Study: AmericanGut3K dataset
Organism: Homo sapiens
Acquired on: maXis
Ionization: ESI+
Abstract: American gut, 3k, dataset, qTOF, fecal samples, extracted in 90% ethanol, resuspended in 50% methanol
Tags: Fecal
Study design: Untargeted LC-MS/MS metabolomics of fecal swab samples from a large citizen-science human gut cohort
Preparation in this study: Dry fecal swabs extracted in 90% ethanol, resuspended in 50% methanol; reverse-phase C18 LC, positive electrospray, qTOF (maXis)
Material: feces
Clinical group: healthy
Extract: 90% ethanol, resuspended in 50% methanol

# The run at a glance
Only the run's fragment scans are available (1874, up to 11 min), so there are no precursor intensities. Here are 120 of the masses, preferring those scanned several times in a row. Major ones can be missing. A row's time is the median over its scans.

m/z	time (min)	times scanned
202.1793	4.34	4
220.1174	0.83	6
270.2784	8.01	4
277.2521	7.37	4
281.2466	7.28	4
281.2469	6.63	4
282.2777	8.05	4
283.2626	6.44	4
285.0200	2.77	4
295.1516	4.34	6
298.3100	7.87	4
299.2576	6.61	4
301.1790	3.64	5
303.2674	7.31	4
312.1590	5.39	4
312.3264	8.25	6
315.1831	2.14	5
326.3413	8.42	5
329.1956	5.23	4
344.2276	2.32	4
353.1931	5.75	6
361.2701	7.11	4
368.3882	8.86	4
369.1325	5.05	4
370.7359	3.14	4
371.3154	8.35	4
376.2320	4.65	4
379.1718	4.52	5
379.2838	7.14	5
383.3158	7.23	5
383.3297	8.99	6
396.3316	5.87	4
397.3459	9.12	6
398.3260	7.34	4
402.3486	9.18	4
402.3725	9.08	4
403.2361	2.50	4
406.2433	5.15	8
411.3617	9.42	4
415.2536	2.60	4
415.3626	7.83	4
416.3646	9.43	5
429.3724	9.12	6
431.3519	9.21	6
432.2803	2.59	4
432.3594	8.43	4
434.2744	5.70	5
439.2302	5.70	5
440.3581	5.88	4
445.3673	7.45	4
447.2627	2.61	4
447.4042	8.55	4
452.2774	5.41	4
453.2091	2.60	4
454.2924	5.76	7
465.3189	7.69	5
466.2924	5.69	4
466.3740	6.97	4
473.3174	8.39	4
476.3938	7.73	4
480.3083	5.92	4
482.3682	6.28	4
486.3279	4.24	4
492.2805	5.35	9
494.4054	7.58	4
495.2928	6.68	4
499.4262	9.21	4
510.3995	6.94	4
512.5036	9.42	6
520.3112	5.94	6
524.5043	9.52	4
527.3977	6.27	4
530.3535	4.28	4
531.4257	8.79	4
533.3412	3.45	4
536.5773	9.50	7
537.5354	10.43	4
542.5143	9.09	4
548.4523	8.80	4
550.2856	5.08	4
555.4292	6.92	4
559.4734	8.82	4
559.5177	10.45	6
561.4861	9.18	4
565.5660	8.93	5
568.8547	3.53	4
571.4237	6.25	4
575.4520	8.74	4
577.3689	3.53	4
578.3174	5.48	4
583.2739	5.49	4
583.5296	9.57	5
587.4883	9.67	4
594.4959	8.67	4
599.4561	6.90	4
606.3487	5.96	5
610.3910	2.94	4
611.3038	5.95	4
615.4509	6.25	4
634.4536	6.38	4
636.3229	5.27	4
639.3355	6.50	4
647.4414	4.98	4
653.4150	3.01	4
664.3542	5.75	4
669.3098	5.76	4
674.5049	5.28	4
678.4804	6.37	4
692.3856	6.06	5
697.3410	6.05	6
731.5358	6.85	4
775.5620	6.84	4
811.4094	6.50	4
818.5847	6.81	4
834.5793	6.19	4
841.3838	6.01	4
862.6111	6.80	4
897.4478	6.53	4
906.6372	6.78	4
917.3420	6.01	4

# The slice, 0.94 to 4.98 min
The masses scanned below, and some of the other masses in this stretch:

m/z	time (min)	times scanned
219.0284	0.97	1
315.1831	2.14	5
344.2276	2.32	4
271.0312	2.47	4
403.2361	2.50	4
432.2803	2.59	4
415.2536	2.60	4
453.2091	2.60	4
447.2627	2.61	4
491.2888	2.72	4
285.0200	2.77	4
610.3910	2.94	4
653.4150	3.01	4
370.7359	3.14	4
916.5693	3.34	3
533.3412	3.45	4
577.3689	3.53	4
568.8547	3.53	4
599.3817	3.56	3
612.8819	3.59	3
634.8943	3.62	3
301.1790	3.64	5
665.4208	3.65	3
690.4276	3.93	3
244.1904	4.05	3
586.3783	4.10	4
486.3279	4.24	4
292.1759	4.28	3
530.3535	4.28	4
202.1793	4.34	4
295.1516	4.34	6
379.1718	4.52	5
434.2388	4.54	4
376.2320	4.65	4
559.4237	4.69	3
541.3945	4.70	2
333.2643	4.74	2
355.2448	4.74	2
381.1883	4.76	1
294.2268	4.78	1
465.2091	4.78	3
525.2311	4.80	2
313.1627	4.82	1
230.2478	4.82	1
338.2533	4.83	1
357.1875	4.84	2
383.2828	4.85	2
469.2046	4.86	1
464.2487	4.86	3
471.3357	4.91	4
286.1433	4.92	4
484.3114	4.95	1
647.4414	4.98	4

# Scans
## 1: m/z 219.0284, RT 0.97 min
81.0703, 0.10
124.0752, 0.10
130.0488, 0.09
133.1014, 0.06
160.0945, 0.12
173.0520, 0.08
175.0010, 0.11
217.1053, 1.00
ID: By mass alone: 130.0488 C5H8NO3+.

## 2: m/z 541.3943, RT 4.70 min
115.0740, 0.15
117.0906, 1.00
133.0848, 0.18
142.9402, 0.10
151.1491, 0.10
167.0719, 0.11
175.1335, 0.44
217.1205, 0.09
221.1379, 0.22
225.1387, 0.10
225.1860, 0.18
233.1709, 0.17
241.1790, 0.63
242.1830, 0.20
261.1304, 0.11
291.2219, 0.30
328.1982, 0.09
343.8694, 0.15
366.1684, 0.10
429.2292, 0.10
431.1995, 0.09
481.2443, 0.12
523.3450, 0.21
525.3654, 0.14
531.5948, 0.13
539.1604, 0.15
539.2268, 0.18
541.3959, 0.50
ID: Ion formula probably C27H57O10+. Estimated probability 0.82. Likely class: Organooxygen compounds.
Ranked candidates for C27H56O10 [M+H]+:
PPG (9), CC(O)COC(C)COC(C)COC(C)COC(C)COC(C)COC(C)COC(C)COC(C)CO, p=41%
CCCCCCCCCC(O)COCCOCCOCCOCCOCCOCCOCCOCCO, p=4%
CCCCCCCOCCOCCOCCOCCOCCOCCOCCOCCOCCOCC, p=4%
something else, p=51%
Annotated peaks:
m/z 117.0906 C6H13O2+
m/z 133.0848 C6H13O3+
m/z 175.1335 C9H19O3+
m/z 217.1205 C14H17O2+
m/z 221.1379 C10H21O5+
m/z 241.1790 C14H25O3+
m/z 525.3654 C26H53O10+
m/z 541.3959 precursor

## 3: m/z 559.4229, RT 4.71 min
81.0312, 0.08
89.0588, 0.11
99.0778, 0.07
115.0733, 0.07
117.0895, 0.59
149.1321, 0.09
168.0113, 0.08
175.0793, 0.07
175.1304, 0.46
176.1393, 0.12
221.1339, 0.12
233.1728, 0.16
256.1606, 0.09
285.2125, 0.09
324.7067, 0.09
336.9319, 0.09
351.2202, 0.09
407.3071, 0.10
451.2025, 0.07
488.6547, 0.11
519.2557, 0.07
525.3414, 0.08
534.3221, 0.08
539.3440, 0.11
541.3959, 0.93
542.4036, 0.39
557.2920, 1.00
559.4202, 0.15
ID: By mass alone: 149.1321 C11H17+, 89.0588 C4H9O2+.

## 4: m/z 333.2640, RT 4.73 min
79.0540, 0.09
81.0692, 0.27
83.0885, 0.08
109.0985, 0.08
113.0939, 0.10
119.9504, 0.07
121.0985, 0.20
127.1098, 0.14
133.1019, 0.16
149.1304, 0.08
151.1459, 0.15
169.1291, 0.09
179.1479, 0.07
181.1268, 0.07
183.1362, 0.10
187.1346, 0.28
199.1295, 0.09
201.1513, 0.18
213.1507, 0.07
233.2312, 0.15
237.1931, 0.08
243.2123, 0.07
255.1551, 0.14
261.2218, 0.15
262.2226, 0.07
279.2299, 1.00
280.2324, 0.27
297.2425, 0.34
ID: Ion C18H37O5+, likely [M+H]+ of C18H36O5; structure open. Estimated probability 0.82. Likely class: Fatty Acyls.
Ranked candidates for C18H36O5 [M+H]+:
Isophloionolic acid, O=C(O)CCCCCCCC(O)C(O)CCCCCCCCO, p=10%
something else, p=90%
Annotated peaks:
m/z 79.0540 C6H7+
m/z 81.0692 C6H9+
m/z 133.1019 C10H13+
m/z 261.2218 C18H29O+
m/z 279.2299 C18H31O2+
m/z 297.2425 C18H33O3+

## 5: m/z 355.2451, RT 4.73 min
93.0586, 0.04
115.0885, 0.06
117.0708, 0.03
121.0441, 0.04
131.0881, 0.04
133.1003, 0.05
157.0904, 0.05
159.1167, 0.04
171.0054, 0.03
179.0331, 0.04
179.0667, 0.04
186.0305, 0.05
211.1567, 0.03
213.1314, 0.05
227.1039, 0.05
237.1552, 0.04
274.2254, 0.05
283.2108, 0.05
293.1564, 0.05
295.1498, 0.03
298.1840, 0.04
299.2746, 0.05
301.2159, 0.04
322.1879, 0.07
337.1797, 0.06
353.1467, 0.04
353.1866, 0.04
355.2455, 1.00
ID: Comes out with scan 4, and the two masses fit one molecule, C18H36O5, as [M+H]+ there and [M+Na]+ here. The ion is then C18H36NaO5+.

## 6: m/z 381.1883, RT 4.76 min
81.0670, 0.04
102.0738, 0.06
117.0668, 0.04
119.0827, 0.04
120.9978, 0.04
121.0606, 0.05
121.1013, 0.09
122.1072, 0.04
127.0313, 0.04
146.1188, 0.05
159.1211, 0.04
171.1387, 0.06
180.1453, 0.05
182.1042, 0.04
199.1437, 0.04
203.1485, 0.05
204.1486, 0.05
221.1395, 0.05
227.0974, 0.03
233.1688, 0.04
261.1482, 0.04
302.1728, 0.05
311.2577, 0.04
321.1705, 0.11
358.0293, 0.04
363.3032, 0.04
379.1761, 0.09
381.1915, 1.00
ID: By mass alone: 171.1387 C10H19O2+, 121.1013 C9H13+.

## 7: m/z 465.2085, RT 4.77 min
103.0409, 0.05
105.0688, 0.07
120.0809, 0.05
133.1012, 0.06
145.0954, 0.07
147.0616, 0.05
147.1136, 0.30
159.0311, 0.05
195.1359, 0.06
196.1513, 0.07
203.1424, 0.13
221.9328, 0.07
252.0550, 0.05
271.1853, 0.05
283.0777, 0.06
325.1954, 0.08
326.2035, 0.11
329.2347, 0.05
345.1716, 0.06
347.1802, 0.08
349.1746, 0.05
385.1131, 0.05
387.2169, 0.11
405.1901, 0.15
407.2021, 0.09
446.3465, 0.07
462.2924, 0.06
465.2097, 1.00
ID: By mass alone: 133.1012 C10H13+, 120.0809 C8H10N+. Commonly read as 120.0809 (phenylalanine immonium), though other structures fit.

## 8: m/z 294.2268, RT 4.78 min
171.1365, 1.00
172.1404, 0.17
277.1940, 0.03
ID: Ion formula probably C14H32NO5+. This ion alone may not settle the call. Some main peaks are unassigned, so the spectrum may be mixed.

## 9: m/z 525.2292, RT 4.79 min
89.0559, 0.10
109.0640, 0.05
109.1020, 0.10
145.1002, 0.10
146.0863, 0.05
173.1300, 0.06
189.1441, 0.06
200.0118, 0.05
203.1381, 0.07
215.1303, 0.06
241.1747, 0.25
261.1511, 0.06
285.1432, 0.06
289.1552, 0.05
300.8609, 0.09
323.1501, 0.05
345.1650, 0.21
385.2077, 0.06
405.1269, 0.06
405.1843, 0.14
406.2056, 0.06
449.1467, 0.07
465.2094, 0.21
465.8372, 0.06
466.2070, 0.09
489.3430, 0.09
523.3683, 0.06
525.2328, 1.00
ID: Ion formula probably C24H38NaO11+. This scan alone may not settle the call.

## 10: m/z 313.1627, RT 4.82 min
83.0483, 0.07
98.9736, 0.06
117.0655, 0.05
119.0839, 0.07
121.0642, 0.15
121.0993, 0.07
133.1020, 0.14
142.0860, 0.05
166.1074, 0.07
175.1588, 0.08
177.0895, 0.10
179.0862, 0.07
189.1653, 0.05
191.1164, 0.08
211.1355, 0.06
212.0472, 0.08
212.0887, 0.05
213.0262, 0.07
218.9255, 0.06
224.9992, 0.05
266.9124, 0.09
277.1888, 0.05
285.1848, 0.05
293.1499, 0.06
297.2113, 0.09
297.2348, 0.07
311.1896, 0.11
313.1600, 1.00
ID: Ion formula probably C14H26NaO6+. This scan alone may not settle the call.

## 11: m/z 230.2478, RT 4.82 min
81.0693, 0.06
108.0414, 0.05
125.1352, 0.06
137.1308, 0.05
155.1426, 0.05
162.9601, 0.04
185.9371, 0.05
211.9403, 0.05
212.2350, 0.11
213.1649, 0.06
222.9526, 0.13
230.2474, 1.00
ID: Ion formula probably C14H32NO+.

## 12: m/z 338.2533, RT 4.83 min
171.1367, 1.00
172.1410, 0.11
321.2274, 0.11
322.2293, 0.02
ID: Likely 2-[2-[2-(2-hydroxyethoxy)ethoxy]ethoxy]ethyl octanoate, CCCCCCCC(=O)OCCOCCOCCOCCO (C16H32O6, [M+NH4]+). Estimated probability 0.70. Likely class: Fatty Acyls.
Ranked candidates for C16H32O6 [M+NH4]+:
2-[2-[2-(2-hydroxyethoxy)ethoxy]ethoxy]ethyl octanoate, CCCCCCCC(=O)OCCOCCOCCOCCO, p=70%
CCCCC(CC)C(=O)OCCOCCOCCOCCO, p=4%
something else, p=26%
Annotated peaks:
m/z 171.1367 C10H19O2+ (piece *CCOC(=O)CCCCCCC)
m/z 321.2274 C16H33O6+

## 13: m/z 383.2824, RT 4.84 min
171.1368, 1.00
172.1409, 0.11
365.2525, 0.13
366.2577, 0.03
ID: Candidate ion formulas, none certain: C20H39N4OS+ 0.10.

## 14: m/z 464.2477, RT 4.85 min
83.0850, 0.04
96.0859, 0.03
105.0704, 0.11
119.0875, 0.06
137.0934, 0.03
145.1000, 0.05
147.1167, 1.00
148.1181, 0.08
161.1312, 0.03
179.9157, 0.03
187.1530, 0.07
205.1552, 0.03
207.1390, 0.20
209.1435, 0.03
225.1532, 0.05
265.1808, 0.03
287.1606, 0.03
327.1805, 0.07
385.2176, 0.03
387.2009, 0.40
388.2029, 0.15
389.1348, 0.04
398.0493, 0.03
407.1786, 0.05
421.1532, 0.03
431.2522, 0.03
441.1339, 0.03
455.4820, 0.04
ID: Ion formula probably C21H38NO10+. Estimated probability 0.66.
Annotated peaks:
m/z 105.0704 C8H9+
m/z 145.1000 C11H13+
m/z 147.1167 C11H15+
m/z 327.1805 C17H27O6+
m/z 387.2009 C19H31O8+

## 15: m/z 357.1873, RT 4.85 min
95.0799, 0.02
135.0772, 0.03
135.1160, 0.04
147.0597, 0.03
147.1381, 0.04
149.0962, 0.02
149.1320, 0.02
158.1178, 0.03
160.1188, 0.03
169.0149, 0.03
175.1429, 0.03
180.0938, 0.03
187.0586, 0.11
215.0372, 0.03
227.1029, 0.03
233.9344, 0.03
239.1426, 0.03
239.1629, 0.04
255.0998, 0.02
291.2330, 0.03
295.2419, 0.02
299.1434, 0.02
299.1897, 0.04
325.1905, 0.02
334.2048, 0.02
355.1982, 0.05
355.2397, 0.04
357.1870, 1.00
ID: Ion formula probably C16H30NaO7+. Possibly formed in the source.

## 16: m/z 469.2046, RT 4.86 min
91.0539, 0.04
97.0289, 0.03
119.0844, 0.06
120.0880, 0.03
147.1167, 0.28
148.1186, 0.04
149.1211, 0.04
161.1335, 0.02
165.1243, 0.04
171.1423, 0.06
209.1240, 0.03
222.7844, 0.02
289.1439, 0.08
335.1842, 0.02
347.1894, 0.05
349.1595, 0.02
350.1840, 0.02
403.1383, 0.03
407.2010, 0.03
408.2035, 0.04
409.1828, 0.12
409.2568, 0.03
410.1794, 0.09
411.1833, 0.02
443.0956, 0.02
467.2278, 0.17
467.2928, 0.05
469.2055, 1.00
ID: Ion formula probably C21H34NaO10+. This scan alone may not settle the call.

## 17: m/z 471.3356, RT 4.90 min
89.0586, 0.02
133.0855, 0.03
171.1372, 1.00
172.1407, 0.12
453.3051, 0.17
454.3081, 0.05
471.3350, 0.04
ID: Candidate ion formulas, none certain: C27H43N4O3+ 0.09.

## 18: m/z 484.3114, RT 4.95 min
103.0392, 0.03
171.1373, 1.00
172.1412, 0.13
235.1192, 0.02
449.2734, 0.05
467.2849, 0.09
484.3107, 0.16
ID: Likely CCCCCCCC(=O)OCCOCCOCCOCCOCCOCCOCC(=O)O (C22H42O10, [M+NH4]+). Estimated probability 0.77. Likely class: Carboxylic acids and derivatives.
Ranked candidates for C22H42O10 [M+NH4]+:
CCCCCCCC(=O)OCCOCCOCCOCCOCCOCCOCC(=O)O, p=77%
something else, p=23%
Annotated peaks:
m/z 171.1373 C10H19O2+ (piece *CCOC(=O)CCCCCCC)
m/z 449.2734 C22H41O9+
m/z 467.2849 C22H43O10+
m/z 484.3107 precursor

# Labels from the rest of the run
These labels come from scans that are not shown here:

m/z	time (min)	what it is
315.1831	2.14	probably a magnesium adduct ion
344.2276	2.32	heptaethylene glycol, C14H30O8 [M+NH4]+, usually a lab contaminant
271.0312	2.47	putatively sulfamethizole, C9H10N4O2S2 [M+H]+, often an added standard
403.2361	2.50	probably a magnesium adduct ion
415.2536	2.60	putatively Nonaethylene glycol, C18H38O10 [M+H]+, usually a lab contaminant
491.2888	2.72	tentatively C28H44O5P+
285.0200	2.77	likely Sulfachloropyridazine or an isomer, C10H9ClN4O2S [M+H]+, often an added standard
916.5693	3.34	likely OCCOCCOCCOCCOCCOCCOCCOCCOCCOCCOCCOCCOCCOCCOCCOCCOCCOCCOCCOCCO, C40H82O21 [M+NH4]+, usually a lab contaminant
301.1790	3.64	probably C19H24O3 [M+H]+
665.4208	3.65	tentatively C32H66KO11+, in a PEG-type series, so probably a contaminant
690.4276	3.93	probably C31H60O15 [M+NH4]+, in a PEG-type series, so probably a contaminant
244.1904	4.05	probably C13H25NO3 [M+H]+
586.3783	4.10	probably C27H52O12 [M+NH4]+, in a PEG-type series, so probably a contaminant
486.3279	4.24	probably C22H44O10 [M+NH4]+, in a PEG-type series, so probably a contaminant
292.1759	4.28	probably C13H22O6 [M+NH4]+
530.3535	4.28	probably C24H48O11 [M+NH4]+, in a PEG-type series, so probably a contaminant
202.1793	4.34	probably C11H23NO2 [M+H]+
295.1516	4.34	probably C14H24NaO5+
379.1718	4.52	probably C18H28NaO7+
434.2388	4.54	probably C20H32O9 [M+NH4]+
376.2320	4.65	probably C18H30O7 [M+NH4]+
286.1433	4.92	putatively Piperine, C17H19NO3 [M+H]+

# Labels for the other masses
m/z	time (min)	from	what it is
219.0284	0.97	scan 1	unknown
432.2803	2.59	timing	probably [M+NH4]+ of the molecule that gives 415.2536 (putatively Nonaethylene glycol), usually a lab contaminant
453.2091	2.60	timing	probably [M+K]+ of the molecule that gives 415.2536 (putatively Nonaethylene glycol), usually a lab contaminant
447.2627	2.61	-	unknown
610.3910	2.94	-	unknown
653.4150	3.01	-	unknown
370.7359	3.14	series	likely an ethoxylated polymer, one of a series 44.026 Da apart in neutral mass
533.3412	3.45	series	likely an ethoxylated polymer, one of a series 44.026 Da apart in neutral mass
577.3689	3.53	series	likely an ethoxylated polymer, one of a series 44.026 Da apart in neutral mass
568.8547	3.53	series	likely an ethoxylated polymer, one of a series 44.026 Da apart in neutral mass
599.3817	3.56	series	likely an ethoxylated polymer, one of a series 44.026 Da apart in neutral mass
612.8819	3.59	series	likely an ethoxylated polymer, one of a series 44.026 Da apart in neutral mass
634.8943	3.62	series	likely an ethoxylated polymer, one of a series 44.026 Da apart in neutral mass
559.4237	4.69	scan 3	unknown
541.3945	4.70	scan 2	tentatively C27H57O10+
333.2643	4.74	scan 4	probably C18H36O5 [M+H]+
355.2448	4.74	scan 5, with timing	probably [M+Na]+ of the molecule that gives 333.2643 (C18H36O5)
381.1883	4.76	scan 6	unknown
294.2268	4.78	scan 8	tentatively C14H32NO5+ (the spectrum may be mixed)
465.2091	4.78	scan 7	unknown
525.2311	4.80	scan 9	tentatively C24H38NaO11+
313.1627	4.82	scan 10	tentatively C14H26NaO6+
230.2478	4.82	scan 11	tentatively C14H32NO+
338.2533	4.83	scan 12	likely 2-[2-[2-(2-hydroxyethoxy)ethoxy]ethoxy]ethyl octanoate, C16H32O6 [M+NH4]+, usually a lab contaminant
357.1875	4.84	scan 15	tentatively C16H30NaO7+
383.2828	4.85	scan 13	unknown
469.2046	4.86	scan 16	tentatively C21H34NaO10+
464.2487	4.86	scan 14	tentatively C21H38NO10+
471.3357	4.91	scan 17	unknown
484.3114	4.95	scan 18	likely CCCCCCCC(=O)OCCOCCOCCOCCOCCOCCOCC(=O)O, C22H42O10 [M+NH4]+, usually a lab contaminant
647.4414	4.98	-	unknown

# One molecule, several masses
- At 2.60 min, 3 masses probably come from one molecule, putatively Nonaethylene glycol (C18H38O10), usually a lab contaminant: 415.2536 [M+H]+, 432.2803 [M+NH4]+ and 453.2091 [M+K]+.
- At 4.74 min, 2 masses probably come from one molecule, C18H36O5: 333.2643 [M+H]+ and 355.2448 [M+Na]+.